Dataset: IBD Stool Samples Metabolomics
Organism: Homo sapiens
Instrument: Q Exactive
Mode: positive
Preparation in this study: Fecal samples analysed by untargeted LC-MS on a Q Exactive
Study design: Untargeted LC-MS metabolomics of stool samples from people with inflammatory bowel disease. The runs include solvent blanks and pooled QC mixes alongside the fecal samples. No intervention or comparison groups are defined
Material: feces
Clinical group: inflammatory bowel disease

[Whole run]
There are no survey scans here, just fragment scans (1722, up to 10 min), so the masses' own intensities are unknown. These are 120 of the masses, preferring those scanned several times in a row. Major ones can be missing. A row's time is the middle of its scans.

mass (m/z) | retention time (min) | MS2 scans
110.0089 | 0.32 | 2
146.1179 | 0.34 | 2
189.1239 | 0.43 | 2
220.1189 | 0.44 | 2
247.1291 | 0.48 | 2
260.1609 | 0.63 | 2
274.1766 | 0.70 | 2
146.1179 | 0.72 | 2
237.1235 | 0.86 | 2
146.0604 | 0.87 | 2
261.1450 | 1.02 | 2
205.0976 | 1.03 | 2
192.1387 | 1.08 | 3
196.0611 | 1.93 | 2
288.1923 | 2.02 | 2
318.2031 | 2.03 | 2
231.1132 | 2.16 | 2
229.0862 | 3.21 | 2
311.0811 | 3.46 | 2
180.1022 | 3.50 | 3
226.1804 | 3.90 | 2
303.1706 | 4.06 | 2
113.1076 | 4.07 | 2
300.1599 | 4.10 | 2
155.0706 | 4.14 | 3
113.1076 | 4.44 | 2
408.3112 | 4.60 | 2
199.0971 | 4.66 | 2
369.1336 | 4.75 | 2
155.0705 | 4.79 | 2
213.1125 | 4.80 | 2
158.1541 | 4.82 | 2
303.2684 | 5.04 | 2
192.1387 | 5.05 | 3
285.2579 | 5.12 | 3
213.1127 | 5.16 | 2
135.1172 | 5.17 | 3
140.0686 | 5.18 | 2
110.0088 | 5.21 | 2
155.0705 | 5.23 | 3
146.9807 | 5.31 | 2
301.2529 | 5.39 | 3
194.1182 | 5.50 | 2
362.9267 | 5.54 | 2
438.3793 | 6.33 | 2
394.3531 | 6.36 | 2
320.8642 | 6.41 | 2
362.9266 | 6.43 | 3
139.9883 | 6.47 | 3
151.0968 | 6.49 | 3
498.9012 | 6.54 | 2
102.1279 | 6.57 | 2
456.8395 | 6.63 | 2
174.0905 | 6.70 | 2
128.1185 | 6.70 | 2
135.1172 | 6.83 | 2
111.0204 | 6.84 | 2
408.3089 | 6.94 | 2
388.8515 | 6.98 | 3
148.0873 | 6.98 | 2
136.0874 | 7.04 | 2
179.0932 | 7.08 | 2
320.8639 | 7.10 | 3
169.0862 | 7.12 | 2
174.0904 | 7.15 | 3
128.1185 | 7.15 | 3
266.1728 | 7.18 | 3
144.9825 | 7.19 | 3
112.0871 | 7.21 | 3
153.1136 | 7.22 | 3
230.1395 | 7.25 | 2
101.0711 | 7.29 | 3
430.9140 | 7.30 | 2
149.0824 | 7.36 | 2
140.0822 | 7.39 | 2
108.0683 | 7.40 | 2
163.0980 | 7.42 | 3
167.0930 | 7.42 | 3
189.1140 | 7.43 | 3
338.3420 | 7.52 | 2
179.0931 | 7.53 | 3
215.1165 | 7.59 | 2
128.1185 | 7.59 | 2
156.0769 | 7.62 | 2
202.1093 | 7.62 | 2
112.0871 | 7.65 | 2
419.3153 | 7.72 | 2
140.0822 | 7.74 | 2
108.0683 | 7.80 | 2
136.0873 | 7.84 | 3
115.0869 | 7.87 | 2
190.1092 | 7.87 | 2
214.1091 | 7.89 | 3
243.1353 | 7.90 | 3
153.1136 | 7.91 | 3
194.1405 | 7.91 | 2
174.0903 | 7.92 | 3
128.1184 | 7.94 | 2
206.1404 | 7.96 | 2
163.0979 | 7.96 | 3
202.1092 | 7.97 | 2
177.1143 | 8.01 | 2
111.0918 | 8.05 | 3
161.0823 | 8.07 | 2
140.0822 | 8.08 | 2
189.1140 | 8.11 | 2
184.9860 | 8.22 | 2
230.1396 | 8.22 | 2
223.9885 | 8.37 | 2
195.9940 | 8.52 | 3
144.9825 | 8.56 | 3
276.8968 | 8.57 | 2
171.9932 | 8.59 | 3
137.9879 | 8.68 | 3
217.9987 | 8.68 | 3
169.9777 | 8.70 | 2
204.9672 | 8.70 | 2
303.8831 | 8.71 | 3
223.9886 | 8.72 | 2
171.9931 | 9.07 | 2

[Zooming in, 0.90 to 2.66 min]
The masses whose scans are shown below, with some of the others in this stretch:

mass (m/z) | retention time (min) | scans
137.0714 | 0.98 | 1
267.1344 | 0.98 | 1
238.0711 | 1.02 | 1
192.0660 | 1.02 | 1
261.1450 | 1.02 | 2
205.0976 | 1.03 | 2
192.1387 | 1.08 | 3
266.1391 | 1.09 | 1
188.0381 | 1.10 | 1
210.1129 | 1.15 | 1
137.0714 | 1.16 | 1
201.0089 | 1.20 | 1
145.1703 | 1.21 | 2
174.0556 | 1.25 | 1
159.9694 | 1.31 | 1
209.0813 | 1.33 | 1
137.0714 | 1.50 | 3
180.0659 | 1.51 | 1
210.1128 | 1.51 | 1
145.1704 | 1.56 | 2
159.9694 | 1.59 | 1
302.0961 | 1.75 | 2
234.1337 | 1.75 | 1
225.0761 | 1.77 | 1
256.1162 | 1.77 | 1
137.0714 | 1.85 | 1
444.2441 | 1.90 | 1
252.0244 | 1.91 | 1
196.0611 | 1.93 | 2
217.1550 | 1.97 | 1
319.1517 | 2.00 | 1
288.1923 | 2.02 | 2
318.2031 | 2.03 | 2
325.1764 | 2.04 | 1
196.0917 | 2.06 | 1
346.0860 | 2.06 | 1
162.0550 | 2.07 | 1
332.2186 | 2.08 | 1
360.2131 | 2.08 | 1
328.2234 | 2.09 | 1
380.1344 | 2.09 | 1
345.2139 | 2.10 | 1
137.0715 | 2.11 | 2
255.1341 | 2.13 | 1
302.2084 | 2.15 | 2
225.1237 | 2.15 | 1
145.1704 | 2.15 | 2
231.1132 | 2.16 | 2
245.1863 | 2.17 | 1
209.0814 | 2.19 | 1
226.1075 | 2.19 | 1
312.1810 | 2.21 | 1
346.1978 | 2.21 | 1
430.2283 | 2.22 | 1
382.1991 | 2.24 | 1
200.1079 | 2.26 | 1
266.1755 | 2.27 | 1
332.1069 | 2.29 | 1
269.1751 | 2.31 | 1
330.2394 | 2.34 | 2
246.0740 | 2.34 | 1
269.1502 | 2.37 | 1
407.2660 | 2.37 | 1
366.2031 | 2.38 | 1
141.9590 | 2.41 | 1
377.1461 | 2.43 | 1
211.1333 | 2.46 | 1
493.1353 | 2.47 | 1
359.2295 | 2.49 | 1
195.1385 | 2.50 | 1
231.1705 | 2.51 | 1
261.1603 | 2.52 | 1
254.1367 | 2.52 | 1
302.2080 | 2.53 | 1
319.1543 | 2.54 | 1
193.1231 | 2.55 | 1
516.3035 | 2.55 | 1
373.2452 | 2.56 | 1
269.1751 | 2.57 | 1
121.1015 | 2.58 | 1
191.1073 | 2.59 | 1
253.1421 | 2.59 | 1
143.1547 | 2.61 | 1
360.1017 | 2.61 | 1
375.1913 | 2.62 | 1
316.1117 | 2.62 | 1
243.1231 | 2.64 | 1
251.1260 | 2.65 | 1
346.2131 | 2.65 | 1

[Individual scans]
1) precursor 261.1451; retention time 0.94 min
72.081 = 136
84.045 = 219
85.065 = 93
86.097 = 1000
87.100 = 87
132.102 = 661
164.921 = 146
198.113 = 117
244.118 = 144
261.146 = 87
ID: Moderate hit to gamma-Glutamylleucine, CC(C)CC(NC(=O)CCC(N)C(=O)O)C(=O)O; C11H20N2O5 as [M+H]+. The formula is firmer than the structure.
Peak formulas, by exact mass: m/z 84.045 C4H6NO+ loss of C7H15NO4; m/z 86.097 C5H12N+ loss of C6H9NO5; m/z 132.102 C6H14NO2+ loss of C5H7NO3; m/z 198.113 C10H16NO3+ loss of CH5NO2; m/z 244.118 C11H18NO5+ loss of NH3; m/z 261.146 C11H21N2O5+ precursor

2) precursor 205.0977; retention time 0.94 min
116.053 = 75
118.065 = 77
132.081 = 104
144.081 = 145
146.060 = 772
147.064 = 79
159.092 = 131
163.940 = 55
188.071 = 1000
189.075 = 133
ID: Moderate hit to Tryptophan, NC(Cc1c[nH]c2ccccc12)C(=O)O; C11H12N2O2 as [M+H]+. The formula is firmer than the structure. The spectrum does not separate it from O=C(O)CNCc1c[nH]c2ccccc12.
Peak formulas, by exact mass: m/z 118.065 C8H8N+ loss of C3H5NO2; m/z 132.081 C9H10N+ loss of C2H3NO2; m/z 144.081 C10H10N+ loss of CH3NO2; m/z 146.060 C9H8NO+ loss of C2H5NO; m/z 159.092 C10H11N2+ loss of CH2O2; m/z 188.071 C11H10NO2+ loss of NH3

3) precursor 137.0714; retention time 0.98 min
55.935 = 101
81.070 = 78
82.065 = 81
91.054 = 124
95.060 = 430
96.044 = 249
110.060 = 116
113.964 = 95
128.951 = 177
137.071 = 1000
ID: Composition C7H9N2O+; not identified further. (p = 0.91).
Peak formulas, by exact mass: m/z 81.070 C6H9+ loss of CN2O; m/z 82.065 C5H8N+ loss of C2HNO; m/z 95.060 C5H7N2+ loss of C2H2O; m/z 96.044 C5H6NO+ loss of C2H3N; m/z 110.060 C6H8NO+ loss of HCN; m/z 137.071 C7H9N2O+ precursor

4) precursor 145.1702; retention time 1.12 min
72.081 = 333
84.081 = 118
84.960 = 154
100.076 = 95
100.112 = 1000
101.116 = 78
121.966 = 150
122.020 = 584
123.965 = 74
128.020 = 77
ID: C8H21N2+; most likely C8H20N2 as [M+H]+. No structure assigned. (p = 0.92).
Peak formulas, by exact mass: m/z 72.081 C4H10N+ loss of C4H11N; m/z 100.112 C6H14N+ loss of C2H7N

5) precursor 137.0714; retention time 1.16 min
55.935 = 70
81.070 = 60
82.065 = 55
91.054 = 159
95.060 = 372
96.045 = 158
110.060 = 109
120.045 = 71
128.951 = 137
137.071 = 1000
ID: Composition C7H9N2O+; not identified further. (p = 0.91).
Peak formulas, by exact mass: m/z 81.070 C6H9+ loss of CN2O; m/z 82.065 C5H8N+ loss of C2HNO; m/z 95.060 C5H7N2+ loss of C2H2O; m/z 96.045 C5H6NO+ loss of C2H3N; m/z 110.060 C6H8NO+ loss of HCN; m/z 120.045 C7H6NO+ loss of NH3; m/z 137.071 C7H9N2O+ precursor

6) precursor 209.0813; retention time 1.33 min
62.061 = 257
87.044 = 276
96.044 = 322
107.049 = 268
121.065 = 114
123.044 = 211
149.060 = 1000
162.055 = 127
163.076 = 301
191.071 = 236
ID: C11H13O4+; most likely C11H12O4 as [M+H]+. No structure assigned. This scan alone may not settle the call. (p = 0.87).
Peak formulas, by exact mass: m/z 87.044 C4H7O2+ loss of C7H6O2; m/z 107.049 C7H7O+ loss of C4H6O3; m/z 121.065 C8H9O+ loss of C3H4O3; m/z 123.044 C7H7O2+ loss of C4H6O2; m/z 149.060 C9H9O2+ loss of C2H4O2; m/z 163.076 C10H11O2+ loss of CH2O2; m/z 191.071 C11H11O3+ loss of H2O

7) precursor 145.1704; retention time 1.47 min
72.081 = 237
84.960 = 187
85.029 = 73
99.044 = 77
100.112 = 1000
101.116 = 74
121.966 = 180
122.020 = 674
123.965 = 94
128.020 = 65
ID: C8H21N2+; most likely C8H20N2 as [M+H]+. No structure assigned. (p = 0.93). Class: Organonitrogen compounds.
Peak formulas, by exact mass: m/z 72.081 C4H10N+ loss of C4H11N; m/z 100.112 C6H14N+ loss of C2H7N

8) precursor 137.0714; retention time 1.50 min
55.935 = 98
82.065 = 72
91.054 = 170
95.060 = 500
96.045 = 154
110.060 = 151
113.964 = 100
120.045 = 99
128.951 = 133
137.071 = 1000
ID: Composition C7H9N2O+; not identified further. (p = 0.91).
Peak formulas, by exact mass: m/z 82.065 C5H8N+ loss of C2HNO; m/z 95.060 C5H7N2+ loss of C2H2O; m/z 96.045 C5H6NO+ loss of C2H3N; m/z 110.060 C6H8NO+ loss of HCN; m/z 120.045 C7H6NO+ loss of NH3; m/z 137.071 C7H9N2O+ precursor

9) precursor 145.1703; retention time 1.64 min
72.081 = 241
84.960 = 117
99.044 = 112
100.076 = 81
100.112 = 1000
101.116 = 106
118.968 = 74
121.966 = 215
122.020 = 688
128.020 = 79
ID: C8H21N2+; most likely C8H20N2 as [M+H]+. No structure assigned. (p = 0.93).
Peak formulas, by exact mass: m/z 72.081 C4H10N+ loss of C4H11N; m/z 100.112 C6H14N+ loss of C2H7N

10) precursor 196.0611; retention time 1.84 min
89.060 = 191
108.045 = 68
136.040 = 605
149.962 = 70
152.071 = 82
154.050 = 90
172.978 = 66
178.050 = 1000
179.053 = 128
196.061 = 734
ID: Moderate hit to N-Acetyl Mesalazine, CC(=O)Nc1ccc(O)c(C(=O)O)c1; C9H9NO4 as [M+H]+. The formula is firmer than the structure.
Peak formulas, by exact mass: m/z 108.045 C6H6NO+ loss of C3H4O3; m/z 136.040 C7H6NO2+ loss of C2H4O2; m/z 152.071 C8H10NO2+ loss of CO2; m/z 154.050 C7H8NO3+ loss of C2H2O; m/z 178.050 C9H8NO3+ loss of H2O; m/z 196.061 C9H10NO4+ precursor

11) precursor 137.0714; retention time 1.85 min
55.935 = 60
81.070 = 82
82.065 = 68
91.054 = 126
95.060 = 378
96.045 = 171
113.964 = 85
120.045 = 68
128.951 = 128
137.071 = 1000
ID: Composition C7H9N2O+; not identified further. (p = 0.91).
Peak formulas, by exact mass: m/z 81.070 C6H9+ loss of CN2O; m/z 82.065 C5H8N+ loss of C2HNO; m/z 95.060 C5H7N2+ loss of C2H2O; m/z 96.045 C5H6NO+ loss of C2H3N; m/z 120.045 C7H6NO+ loss of NH3; m/z 137.071 C7H9N2O+ precursor

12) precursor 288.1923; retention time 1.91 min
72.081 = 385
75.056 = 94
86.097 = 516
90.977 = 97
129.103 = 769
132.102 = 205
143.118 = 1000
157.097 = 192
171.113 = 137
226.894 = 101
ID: C13H26N3O4+; most likely C13H25N3O4 as [M+H]+. No structure assigned. (p = 0.97).
Possible structures for C13H25N3O4 [M+H]+ (probability): 7% Gly-Ile-Val, CCC(C)C(NC(=O)CN)C(=O)NC(C(=O)O)C(C)C; 6% Gly-Val-Ile, CCC(C)C(NC(=O)C(NC(=O)CN)C(C)C)C(=O)O; 87% other
Peak formulas, by exact mass: m/z 72.081 C4H10N+; m/z 75.056 C2H7N2O+; m/z 86.097 C5H12N+; m/z 129.103 C6H13N2O+ loss of C7H13NO3; m/z 132.102 C6H14NO2+ loss of C7H12N2O2; m/z 143.118 C7H15N2O+ loss of C6H11NO3; m/z 157.097 C7H13N2O2+ loss of C6H13NO2; m/z 171.113 C8H15N2O2+ loss of C5H11NO2

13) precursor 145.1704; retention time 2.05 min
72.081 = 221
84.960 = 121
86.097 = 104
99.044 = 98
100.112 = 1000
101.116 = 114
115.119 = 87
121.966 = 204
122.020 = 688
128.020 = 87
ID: C8H21N2+; most likely C8H20N2 as [M+H]+. No structure assigned. (p = 0.92).
Peak formulas, by exact mass: m/z 72.081 C4H10N+ loss of C4H11N; m/z 86.097 C5H12N+ loss of C3H9N; m/z 100.112 C6H14N+ loss of C2H7N

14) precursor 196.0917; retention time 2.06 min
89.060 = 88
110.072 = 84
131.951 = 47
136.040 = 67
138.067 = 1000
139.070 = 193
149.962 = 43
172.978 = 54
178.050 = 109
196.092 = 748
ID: Fragments with one fitting formula: 110.072 C5H8N3+.

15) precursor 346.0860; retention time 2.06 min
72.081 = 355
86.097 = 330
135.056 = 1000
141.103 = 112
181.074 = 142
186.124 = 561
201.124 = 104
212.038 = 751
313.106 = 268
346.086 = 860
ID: C16H16N3O4S+; most likely C16H15N3O4S as [M+H]+. No structure assigned. (p = 0.81).
Peak formulas, by exact mass: m/z 72.081 C4H10N+; m/z 135.056 C7H7N2O+; m/z 181.074 C9H11NO3+•; m/z 212.038 C9H10NO3S+ loss of C7H6N2O; m/z 313.106 C16H15N3O4+•; m/z 346.086 C16H16N3O4S+ precursor

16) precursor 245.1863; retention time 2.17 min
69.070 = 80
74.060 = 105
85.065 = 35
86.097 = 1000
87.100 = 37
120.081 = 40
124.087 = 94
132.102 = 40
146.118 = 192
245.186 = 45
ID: Formula C12H24N2O3, ion [M+H]+. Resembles H-Leu-Ile-OH (CCC(C)C(NC(=O)C(N)CC(C)C)C(=O)O) but not peak for peak; possibly an isomer.
Peak formulas, by exact mass: m/z 69.070 C5H9+ loss of C7H16N2O3; m/z 74.060 C3H8NO+ loss of C9H17NO2; m/z 86.097 C5H12N+ loss of C7H13NO3; m/z 120.081 C8H10N+; m/z 132.102 C6H14NO2+ loss of C6H11NO; m/z 146.118 C7H16NO2+ loss of C5H9NO; m/z 245.186 C12H25N2O3+ precursor

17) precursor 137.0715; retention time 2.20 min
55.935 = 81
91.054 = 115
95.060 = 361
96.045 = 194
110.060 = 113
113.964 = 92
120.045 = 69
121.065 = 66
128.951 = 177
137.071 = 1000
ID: Composition C7H9N2O+; not identified further. (p = 0.91).
Peak formulas, by exact mass: m/z 95.060 C5H7N2+ loss of C2H2O; m/z 96.045 C5H6NO+ loss of C2H3N; m/z 110.060 C6H8NO+ loss of HCN; m/z 120.045 C7H6NO+ loss of NH3; m/z 137.071 C7H9N2O+ precursor

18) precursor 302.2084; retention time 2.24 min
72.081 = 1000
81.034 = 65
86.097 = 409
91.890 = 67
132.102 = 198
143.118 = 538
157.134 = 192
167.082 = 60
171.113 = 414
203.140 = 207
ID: C14H28N3O4+; most likely C14H27N3O4 as [M+H]+. No structure assigned. (p = 0.96).
Possible structures for C14H27N3O4 [M+H]+ (probability): 17% Ala-Val-Ile, CCC(C)C(NC(=O)C(NC(=O)C(C)N)C(C)C)C(=O)O; 12% Ala-Val-Leu, CC(C)CC(NC(=O)C(NC(=O)C(C)N)C(C)C)C(=O)O; 71% other
Peak formulas, by exact mass: m/z 72.081 C4H10N+; m/z 81.034 C5H5O+; m/z 86.097 C5H12N+; m/z 132.102 C6H14NO2+ loss of C8H14N2O2; m/z 143.118 C7H15N2O+ loss of C7H13NO3; m/z 157.134 C8H17N2O+ loss of C6H11NO3; m/z 171.113 C8H15N2O2+ loss of C6H13NO2; m/z 203.140 C9H19N2O3+ loss of C5H9NO

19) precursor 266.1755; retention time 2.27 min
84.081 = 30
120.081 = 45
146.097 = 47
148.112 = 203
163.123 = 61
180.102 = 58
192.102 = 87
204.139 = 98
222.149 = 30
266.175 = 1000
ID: Composition C15H24NO3+; not identified further. (p = 0.99).
Peak formulas, by exact mass: m/z 84.081 C5H10N+ loss of C10H14O3; m/z 120.081 C8H10N+ loss of C7H14O3; m/z 146.097 C10H12N+ loss of C5H12O3; m/z 148.112 C10H14N+ loss of C5H10O3; m/z 180.102 C10H14NO2+ loss of C5H10O; m/z 192.102 C11H14NO2+ loss of C4H10O; m/z 204.139 C13H18NO+ loss of C2H6O2; m/z 222.149 C13H20NO2+ loss of C2H4O; m/z 266.175 C15H24NO3+ precursor

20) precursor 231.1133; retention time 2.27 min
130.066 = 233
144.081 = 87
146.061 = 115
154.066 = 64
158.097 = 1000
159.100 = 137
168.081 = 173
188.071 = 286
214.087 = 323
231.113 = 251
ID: Neutral formula C13H14N2O2 ([M+H]+); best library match Tetrahydroharman-3-carboxylic acid, SMILES [nH]1c2c(c3ccccc13)CC(C(=O)O)NC2C.
Peak formulas, by exact mass: m/z 130.066 C9H8N+ indolylmethyl (quinolinium); m/z 144.081 C10H10N+ loss of C3H5NO2; m/z 146.061 C9H8NO+ loss of C4H7NO; m/z 154.066 C11H8N+ loss of C2H7NO2; m/z 158.097 C11H12N+ loss of C2H3NO2; m/z 168.081 C12H10N+ loss of CH5NO2; m/z 188.071 C11H10NO2+ loss of C2H5N; m/z 214.087 C13H12NO2+ loss of NH3; m/z 231.113 C13H15N2O2+ precursor

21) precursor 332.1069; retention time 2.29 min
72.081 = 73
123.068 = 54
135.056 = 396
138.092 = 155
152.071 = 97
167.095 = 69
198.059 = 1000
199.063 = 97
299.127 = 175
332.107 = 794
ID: C16H18N3O3S+; most likely C16H17N3O3S as [M+H]+. No structure assigned. (p = 0.99).
Possible structures for C16H17N3O3S [M+H]+ (probability): 15% COc1c(CO)cnc(CSc2nc3ccc(O)cc3[nH]2)c1C (in silico); 8% COc1c(C)cnc(CSc2nc3ccc(O)cc3[nH]2)c1OC; 77% other
Peak formulas, by exact mass: m/z 72.081 C4H10N+; m/z 135.056 C7H7N2O+ loss of C9H11NO2S; m/z 138.092 C8H12NO+ loss of C8H6N2O2S; m/z 152.071 C8H10NO2+ loss of C8H8N2OS; m/z 198.059 C9H12NO2S+ loss of C7H6N2O; m/z 299.127 C16H17N3O3+•; m/z 332.107 C16H18N3O3S+ precursor

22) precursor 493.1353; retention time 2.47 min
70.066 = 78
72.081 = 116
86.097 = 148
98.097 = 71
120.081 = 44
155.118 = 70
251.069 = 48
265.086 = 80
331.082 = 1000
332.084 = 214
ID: Neutral losses: C6H10O5 to 331.082. Fragments with one fitting formula: 155.118 C8H15N2O+, 98.097 C6H12N+, 86.097 C5H12N+, 72.081 C4H10N+, 70.066 C4H8N+.

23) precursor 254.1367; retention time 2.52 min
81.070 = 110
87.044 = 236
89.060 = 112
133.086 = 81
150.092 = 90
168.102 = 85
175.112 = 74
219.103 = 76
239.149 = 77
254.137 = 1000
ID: C11H21NNaO4+; most likely C11H21NO4 as [M+Na]+. No structure assigned. Another ion of the same compound would help confirm this. (p = 0.90).
Peak formulas, by exact mass: m/z 81.070 C6H9+ loss of C5H12NNaO4; m/z 87.044 C4H7O2+ loss of C7H14NNaO2; m/z 89.060 C4H9O2+ loss of C7H12NNaO2; m/z 133.086 C6H13O3+ loss of C5H8NNaO; m/z 150.092 C9H12NO+; m/z 168.102 C9H14NO2+; m/z 254.137 C11H21NNaO4+ precursor

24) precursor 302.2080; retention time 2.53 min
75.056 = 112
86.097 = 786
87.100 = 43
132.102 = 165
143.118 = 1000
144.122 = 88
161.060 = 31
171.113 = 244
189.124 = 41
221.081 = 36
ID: C14H28N3O4+; most likely C14H27N3O4 as [M+H]+. No structure assigned. (p = 0.99).
Possible structures for C14H27N3O4 [M+H]+ (probability): 17% Gly-Ile-Ile, CCC(C)C(NC(=O)C(NC(=O)CN)C(C)CC)C(=O)O; 5% Gly-Leu-Ile, CCC(C)C(NC(=O)C(CC(C)C)NC(=O)CN)C(=O)O; 4% Gly-Ile-Leu, CCC(C)C(NC(=O)CN)C(=O)NC(CC(C)C)C(=O)O; 74% other
Peak formulas, by exact mass: m/z 75.056 C2H7N2O+; m/z 86.097 C5H12N+; m/z 132.102 C6H14NO2+ loss of C8H14N2O2; m/z 143.118 C7H15N2O+ loss of C7H13NO3; m/z 171.113 C8H15N2O2+ loss of C6H13NO2; m/z 189.124 C8H17N2O3+ loss of C6H11NO

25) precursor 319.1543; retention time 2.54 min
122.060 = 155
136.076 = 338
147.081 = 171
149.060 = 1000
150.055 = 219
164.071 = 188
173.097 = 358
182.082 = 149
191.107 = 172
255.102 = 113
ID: C18H23O5+; most likely C18H22O5 as [M+H]+. No structure assigned. (p = 0.74).
Peak formulas, by exact mass: m/z 147.081 C10H11O+ loss of C8H12O4; m/z 149.060 C9H9O2+ loss of C9H14O3; m/z 173.097 C12H13O+ loss of C6H10O4; m/z 191.107 C12H15O2+ loss of C6H8O3; m/z 255.102 C16H15O3+

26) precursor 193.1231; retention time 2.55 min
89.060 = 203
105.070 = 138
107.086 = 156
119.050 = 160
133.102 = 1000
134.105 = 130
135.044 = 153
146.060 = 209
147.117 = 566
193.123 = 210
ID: Likely Jasmonic acid, CCC=CCC1C(=O)CCC1CC(=O)O (C12H18O3, [M+H-H2O]+). (p = 0.72).
Possible structures for C12H18O3 [M+H-H2O]+ (probability): 72% Jasmonic acid, CCC=CCC1C(=O)CCC1CC(=O)O; 28% other
Peak formulas, by exact mass: m/z 105.070 C8H9+ loss of C4H8O2; m/z 107.086 C8H11+ loss of C4H6O2; m/z 119.050 C8H7O+ loss of C4H10O; m/z 133.102 C10H13+ loss of C2H4O2; m/z 135.044 C8H7O2+ loss of C4H10; m/z 147.117 C11H15+ loss of CH2O2; m/z 193.123 C12H17O2+ precursor

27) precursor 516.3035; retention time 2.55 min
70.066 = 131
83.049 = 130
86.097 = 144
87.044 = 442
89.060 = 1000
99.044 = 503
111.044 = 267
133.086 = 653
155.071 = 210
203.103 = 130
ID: Ion formula probably C22H46NO12+. (p = 0.69).
Possible structures for C22H42O12 [M+NH4]+ (probability): 28% OCCOCCOCCOCCOC1COC2C(OCCOCCOCCOCCO)COC12; 6% O=C(CCCCC(=O)OCCOCCOCCOCCO)OCCOCCOCCOCCO; 3% OCCOCCOCCOCCOCCOC1COC2C(OCCOCCOCCO)COC12 (in silico); 63% other
Peak formulas, by exact mass: m/z 83.049 C5H7O+; m/z 87.044 C4H7O2+; m/z 89.060 C4H9O2+; m/z 99.044 C5H7O2+; m/z 111.044 C6H7O2+; m/z 133.086 C6H13O3+; m/z 155.071 C8H11O3+

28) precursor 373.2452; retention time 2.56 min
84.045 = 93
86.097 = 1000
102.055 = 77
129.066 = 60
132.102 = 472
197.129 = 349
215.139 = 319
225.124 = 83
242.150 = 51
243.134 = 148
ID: Tentatively Gln-Leu-Ile, CCC(C)C(NC(=O)C(CC(C)C)NC(=O)C(N)CCC(N)=O)C(=O)O or a related isomer (C17H32N4O5, [M+H]+). (p = 0.51).
Peak formulas, by exact mass: m/z 84.045 C4H6NO+; m/z 86.097 C5H12N+; m/z 102.055 C4H8NO2+; m/z 129.066 C5H9N2O2+; m/z 132.102 C6H14NO2+; m/z 197.129 C10H17N2O2+ loss of C7H16N2O3; m/z 215.139 C10H19N2O3+ loss of C7H14N2O2; m/z 225.124 C11H17N2O3+ loss of C6H16N2O2; m/z 242.150 C11H20N3O3+ loss of C6H13NO2; m/z 243.134 C11H19N2O4+ loss of C6H14N2O

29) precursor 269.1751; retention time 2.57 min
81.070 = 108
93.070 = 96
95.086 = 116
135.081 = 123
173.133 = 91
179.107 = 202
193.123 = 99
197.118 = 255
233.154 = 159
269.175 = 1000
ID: Best formula C15H24O4 as [M+H]+; not identified further.
Peak formulas, by exact mass: m/z 81.070 C6H9+ loss of C9H16O4; m/z 93.070 C7H9+ loss of C8H16O4; m/z 95.086 C7H11+ loss of C8H14O4; m/z 135.081 C9H11O+ loss of C6H14O3; m/z 173.133 C13H17+; m/z 179.107 C11H15O2+ loss of C4H10O2; m/z 193.123 C12H17O2+ loss of C3H8O2; m/z 197.118 C11H17O3+ loss of C4H8O; m/z 233.154 C15H21O2+ loss of 2 H2O; m/z 269.175 C15H25O4+ precursor

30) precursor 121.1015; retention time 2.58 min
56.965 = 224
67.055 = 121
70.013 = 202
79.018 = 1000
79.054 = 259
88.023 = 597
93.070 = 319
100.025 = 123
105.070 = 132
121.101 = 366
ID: Composition C9H13+; not identified further. May be an in-source fragment. Much of the strong signal is not assigned to this ion.

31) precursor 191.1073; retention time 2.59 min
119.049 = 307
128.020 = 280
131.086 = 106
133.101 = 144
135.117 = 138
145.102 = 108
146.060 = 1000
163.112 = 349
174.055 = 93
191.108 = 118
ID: Composition C12H15O2+; not identified further. Much of the strong signal is not assigned to this ion.

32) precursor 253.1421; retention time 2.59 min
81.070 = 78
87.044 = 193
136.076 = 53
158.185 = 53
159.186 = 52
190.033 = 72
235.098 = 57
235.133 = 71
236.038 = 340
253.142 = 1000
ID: Fragments with one fitting formula: 87.044 C4H7O2+, 81.070 C6H9+.

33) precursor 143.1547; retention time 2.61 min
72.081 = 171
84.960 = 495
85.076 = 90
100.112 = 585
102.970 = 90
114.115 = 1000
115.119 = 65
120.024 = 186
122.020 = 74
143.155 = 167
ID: C8H19N2+; most likely C8H18N2 as [M+H]+. No structure assigned. (p = 0.74).
Peak formulas, by exact mass: m/z 72.081 C4H10N+ loss of C4H9N; m/z 85.076 C4H9N2+ loss of C4H10; m/z 100.112 C6H14N+ loss of C2H5N; m/z 143.155 C8H19N2+ precursor

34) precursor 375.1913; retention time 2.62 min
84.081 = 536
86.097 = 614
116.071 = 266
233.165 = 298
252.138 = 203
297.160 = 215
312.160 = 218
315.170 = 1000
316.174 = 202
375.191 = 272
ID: C20H27N2O5+; most likely C20H26N2O5 as [M+H]+. No structure assigned. This scan alone may not settle the call. (p = 0.83).
Peak formulas, by exact mass: m/z 84.081 C5H10N+; m/z 86.097 C5H12N+; m/z 116.071 C5H10NO2+; m/z 233.165 C14H21N2O+ loss of C6H6O4; m/z 252.138 C17H18NO+ loss of C3H9NO4; m/z 297.160 C18H21N2O2+ loss of C2H6O3; m/z 312.160 C19H22NO3+ loss of CH5NO2; m/z 315.170 C18H23N2O3+ loss of C2H4O2; m/z 375.191 C20H27N2O5+ precursor

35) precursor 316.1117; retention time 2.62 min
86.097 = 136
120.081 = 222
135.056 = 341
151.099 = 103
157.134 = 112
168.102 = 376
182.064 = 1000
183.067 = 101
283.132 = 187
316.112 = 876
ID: Likely 5-O-Desmethyl Omeprazole Sulfide, COc1c(C)cnc(CSc2nc3ccc(O)cc3[nH]2)c1C (C16H17N3O2S, [M+H]+). (p = 0.77). Class: Benzimidazoles.
Possible structures for C16H17N3O2S [M+H]+ (probability): 77% 5-O-Desmethyl Omeprazole Sulfide, COc1c(C)cnc(CSc2nc3ccc(O)cc3[nH]2)c1C; 23% other
Peak formulas, by exact mass: m/z 86.097 C5H12N+; m/z 120.081 C8H10N+ loss of C8H8N2O2S; m/z 135.056 C7H7N2O+ from *c1nc2ccc(O)cc2[nH]1; m/z 151.099 C9H13NO+•; m/z 168.102 C9H14NO2+ loss of C7H4N2S; m/z 182.064 C9H12NOS+ from *SCc1ncc(C)c(OC)c1C; m/z 283.132 C16H17N3O2+•; m/z 316.112 C16H18N3O2S+ precursor

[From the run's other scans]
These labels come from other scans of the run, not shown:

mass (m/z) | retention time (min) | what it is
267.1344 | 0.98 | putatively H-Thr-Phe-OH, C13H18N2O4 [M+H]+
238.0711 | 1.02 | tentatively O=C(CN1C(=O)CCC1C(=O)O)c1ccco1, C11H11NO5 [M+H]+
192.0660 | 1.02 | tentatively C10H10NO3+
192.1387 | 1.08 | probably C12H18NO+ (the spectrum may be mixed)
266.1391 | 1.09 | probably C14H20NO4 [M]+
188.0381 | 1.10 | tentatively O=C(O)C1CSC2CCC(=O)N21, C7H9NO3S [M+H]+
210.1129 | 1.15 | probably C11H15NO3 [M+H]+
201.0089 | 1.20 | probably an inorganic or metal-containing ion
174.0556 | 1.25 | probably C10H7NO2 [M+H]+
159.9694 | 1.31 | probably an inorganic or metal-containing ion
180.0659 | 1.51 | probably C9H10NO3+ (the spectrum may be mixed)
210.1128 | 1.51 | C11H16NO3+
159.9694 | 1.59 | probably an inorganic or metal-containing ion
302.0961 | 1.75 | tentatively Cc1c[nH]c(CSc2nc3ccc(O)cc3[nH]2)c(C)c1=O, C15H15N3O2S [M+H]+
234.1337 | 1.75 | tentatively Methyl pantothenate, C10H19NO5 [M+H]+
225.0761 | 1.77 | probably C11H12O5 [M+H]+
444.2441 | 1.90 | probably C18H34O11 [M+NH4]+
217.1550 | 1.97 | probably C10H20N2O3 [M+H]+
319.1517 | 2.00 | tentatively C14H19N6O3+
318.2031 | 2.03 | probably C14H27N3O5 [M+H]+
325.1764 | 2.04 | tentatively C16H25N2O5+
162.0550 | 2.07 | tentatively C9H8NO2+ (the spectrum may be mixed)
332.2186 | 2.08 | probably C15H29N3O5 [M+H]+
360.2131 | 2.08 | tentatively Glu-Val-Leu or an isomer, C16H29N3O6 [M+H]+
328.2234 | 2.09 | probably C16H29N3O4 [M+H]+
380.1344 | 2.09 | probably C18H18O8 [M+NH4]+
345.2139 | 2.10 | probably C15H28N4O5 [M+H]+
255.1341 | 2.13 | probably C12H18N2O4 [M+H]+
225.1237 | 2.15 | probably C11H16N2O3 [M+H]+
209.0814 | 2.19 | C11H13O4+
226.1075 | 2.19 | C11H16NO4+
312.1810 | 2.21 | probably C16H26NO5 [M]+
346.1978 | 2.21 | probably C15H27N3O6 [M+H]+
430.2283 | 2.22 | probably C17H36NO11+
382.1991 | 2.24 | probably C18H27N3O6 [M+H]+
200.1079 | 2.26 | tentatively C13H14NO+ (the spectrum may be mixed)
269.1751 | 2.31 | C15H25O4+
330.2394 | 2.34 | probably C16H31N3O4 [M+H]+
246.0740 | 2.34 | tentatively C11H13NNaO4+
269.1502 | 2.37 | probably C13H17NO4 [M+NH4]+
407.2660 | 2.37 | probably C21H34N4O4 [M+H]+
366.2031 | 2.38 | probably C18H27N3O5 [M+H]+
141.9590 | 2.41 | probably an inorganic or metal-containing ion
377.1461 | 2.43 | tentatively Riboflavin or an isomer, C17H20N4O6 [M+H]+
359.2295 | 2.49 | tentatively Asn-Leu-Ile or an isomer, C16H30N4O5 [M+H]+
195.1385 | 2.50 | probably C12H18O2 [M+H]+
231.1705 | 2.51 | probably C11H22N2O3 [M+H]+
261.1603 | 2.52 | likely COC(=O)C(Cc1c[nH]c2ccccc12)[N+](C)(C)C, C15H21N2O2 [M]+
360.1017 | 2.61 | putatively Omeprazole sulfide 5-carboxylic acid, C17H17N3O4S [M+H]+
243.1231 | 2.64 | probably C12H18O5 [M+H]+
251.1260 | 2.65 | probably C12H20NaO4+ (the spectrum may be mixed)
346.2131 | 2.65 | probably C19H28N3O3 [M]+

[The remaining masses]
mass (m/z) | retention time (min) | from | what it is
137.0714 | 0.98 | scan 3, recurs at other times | C7H9N2O+ (perhaps background, or a peak's tail)
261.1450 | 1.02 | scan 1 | tentatively gamma-Glutamylleucine or an isomer, C11H20N2O5 [M+H]+
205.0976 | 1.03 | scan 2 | tentatively Tryptophan or an isomer, C11H12N2O2 [M+H]+
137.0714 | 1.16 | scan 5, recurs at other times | C7H9N2O+ (perhaps background, or a peak's tail)
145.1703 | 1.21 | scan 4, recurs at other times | probably C8H20N2 [M+H]+ (perhaps background, or a peak's tail)
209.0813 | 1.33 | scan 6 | probably C11H12O4 [M+H]+
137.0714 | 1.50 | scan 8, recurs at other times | C7H9N2O+ (perhaps background, or a peak's tail)
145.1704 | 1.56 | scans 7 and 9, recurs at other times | probably C8H20N2 [M+H]+ (perhaps background, or a peak's tail)
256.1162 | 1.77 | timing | probably [M+Na]+ of the molecule that gives 234.1337 (tentatively Methyl pantothenate)
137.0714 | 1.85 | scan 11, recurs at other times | C7H9N2O+ (perhaps background, or a peak's tail)
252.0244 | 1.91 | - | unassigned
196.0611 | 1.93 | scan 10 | tentatively N-Acetyl Mesalazine or an isomer, C9H9NO4 [M+H]+
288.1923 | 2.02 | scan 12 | probably C13H25N3O4 [M+H]+
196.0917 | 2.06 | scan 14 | unassigned
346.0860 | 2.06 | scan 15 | probably C16H15N3O4S [M+H]+
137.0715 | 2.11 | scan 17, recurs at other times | C7H9N2O+ (perhaps background, or a peak's tail)
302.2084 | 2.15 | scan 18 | probably C14H27N3O4 [M+H]+
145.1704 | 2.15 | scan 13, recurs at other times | probably C8H20N2 [M+H]+ (perhaps background, or a peak's tail)
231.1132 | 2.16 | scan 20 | putatively Tetrahydroharman-3-carboxylic acid, C13H14N2O2 [M+H]+
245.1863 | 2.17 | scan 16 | tentatively H-Leu-Ile-OH or an isomer, C12H24N2O3 [M+H]+
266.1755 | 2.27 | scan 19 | C15H24NO3+
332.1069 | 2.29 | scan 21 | probably C16H17N3O3S [M+H]+
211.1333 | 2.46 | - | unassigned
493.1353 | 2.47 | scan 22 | unassigned
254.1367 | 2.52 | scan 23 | probably C11H21NO4 [M+Na]+
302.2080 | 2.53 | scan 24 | probably C14H27N3O4 [M+H]+
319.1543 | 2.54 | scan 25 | probably C18H22O5 [M+H]+
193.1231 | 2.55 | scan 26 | likely Jasmonic acid, C12H18O3 [M+H-H2O]+
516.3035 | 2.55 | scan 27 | tentatively C22H46NO12+
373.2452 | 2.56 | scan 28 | tentatively Gln-Leu-Ile or an isomer, C17H32N4O5 [M+H]+
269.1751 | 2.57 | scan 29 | probably C15H24O4 [M+H]+
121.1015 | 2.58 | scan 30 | probably C9H13+ (the spectrum may be mixed)
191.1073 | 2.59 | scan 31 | probably C12H15O2+ (the spectrum may be mixed)
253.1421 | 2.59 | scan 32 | unassigned
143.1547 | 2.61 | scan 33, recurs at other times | probably C8H18N2 [M+H]+ (perhaps background, or a peak's tail)
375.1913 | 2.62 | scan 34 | probably C20H26N2O5 [M+H]+
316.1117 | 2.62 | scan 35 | likely 5-O-Desmethyl Omeprazole Sulfide, C16H17N3O2S [M+H]+

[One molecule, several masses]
- At 1.75 min, 2 masses probably come from one molecule, tentatively Methyl pantothenate (C10H19NO5): 234.1337 [M+H]+ and 256.1162 [M+Na]+.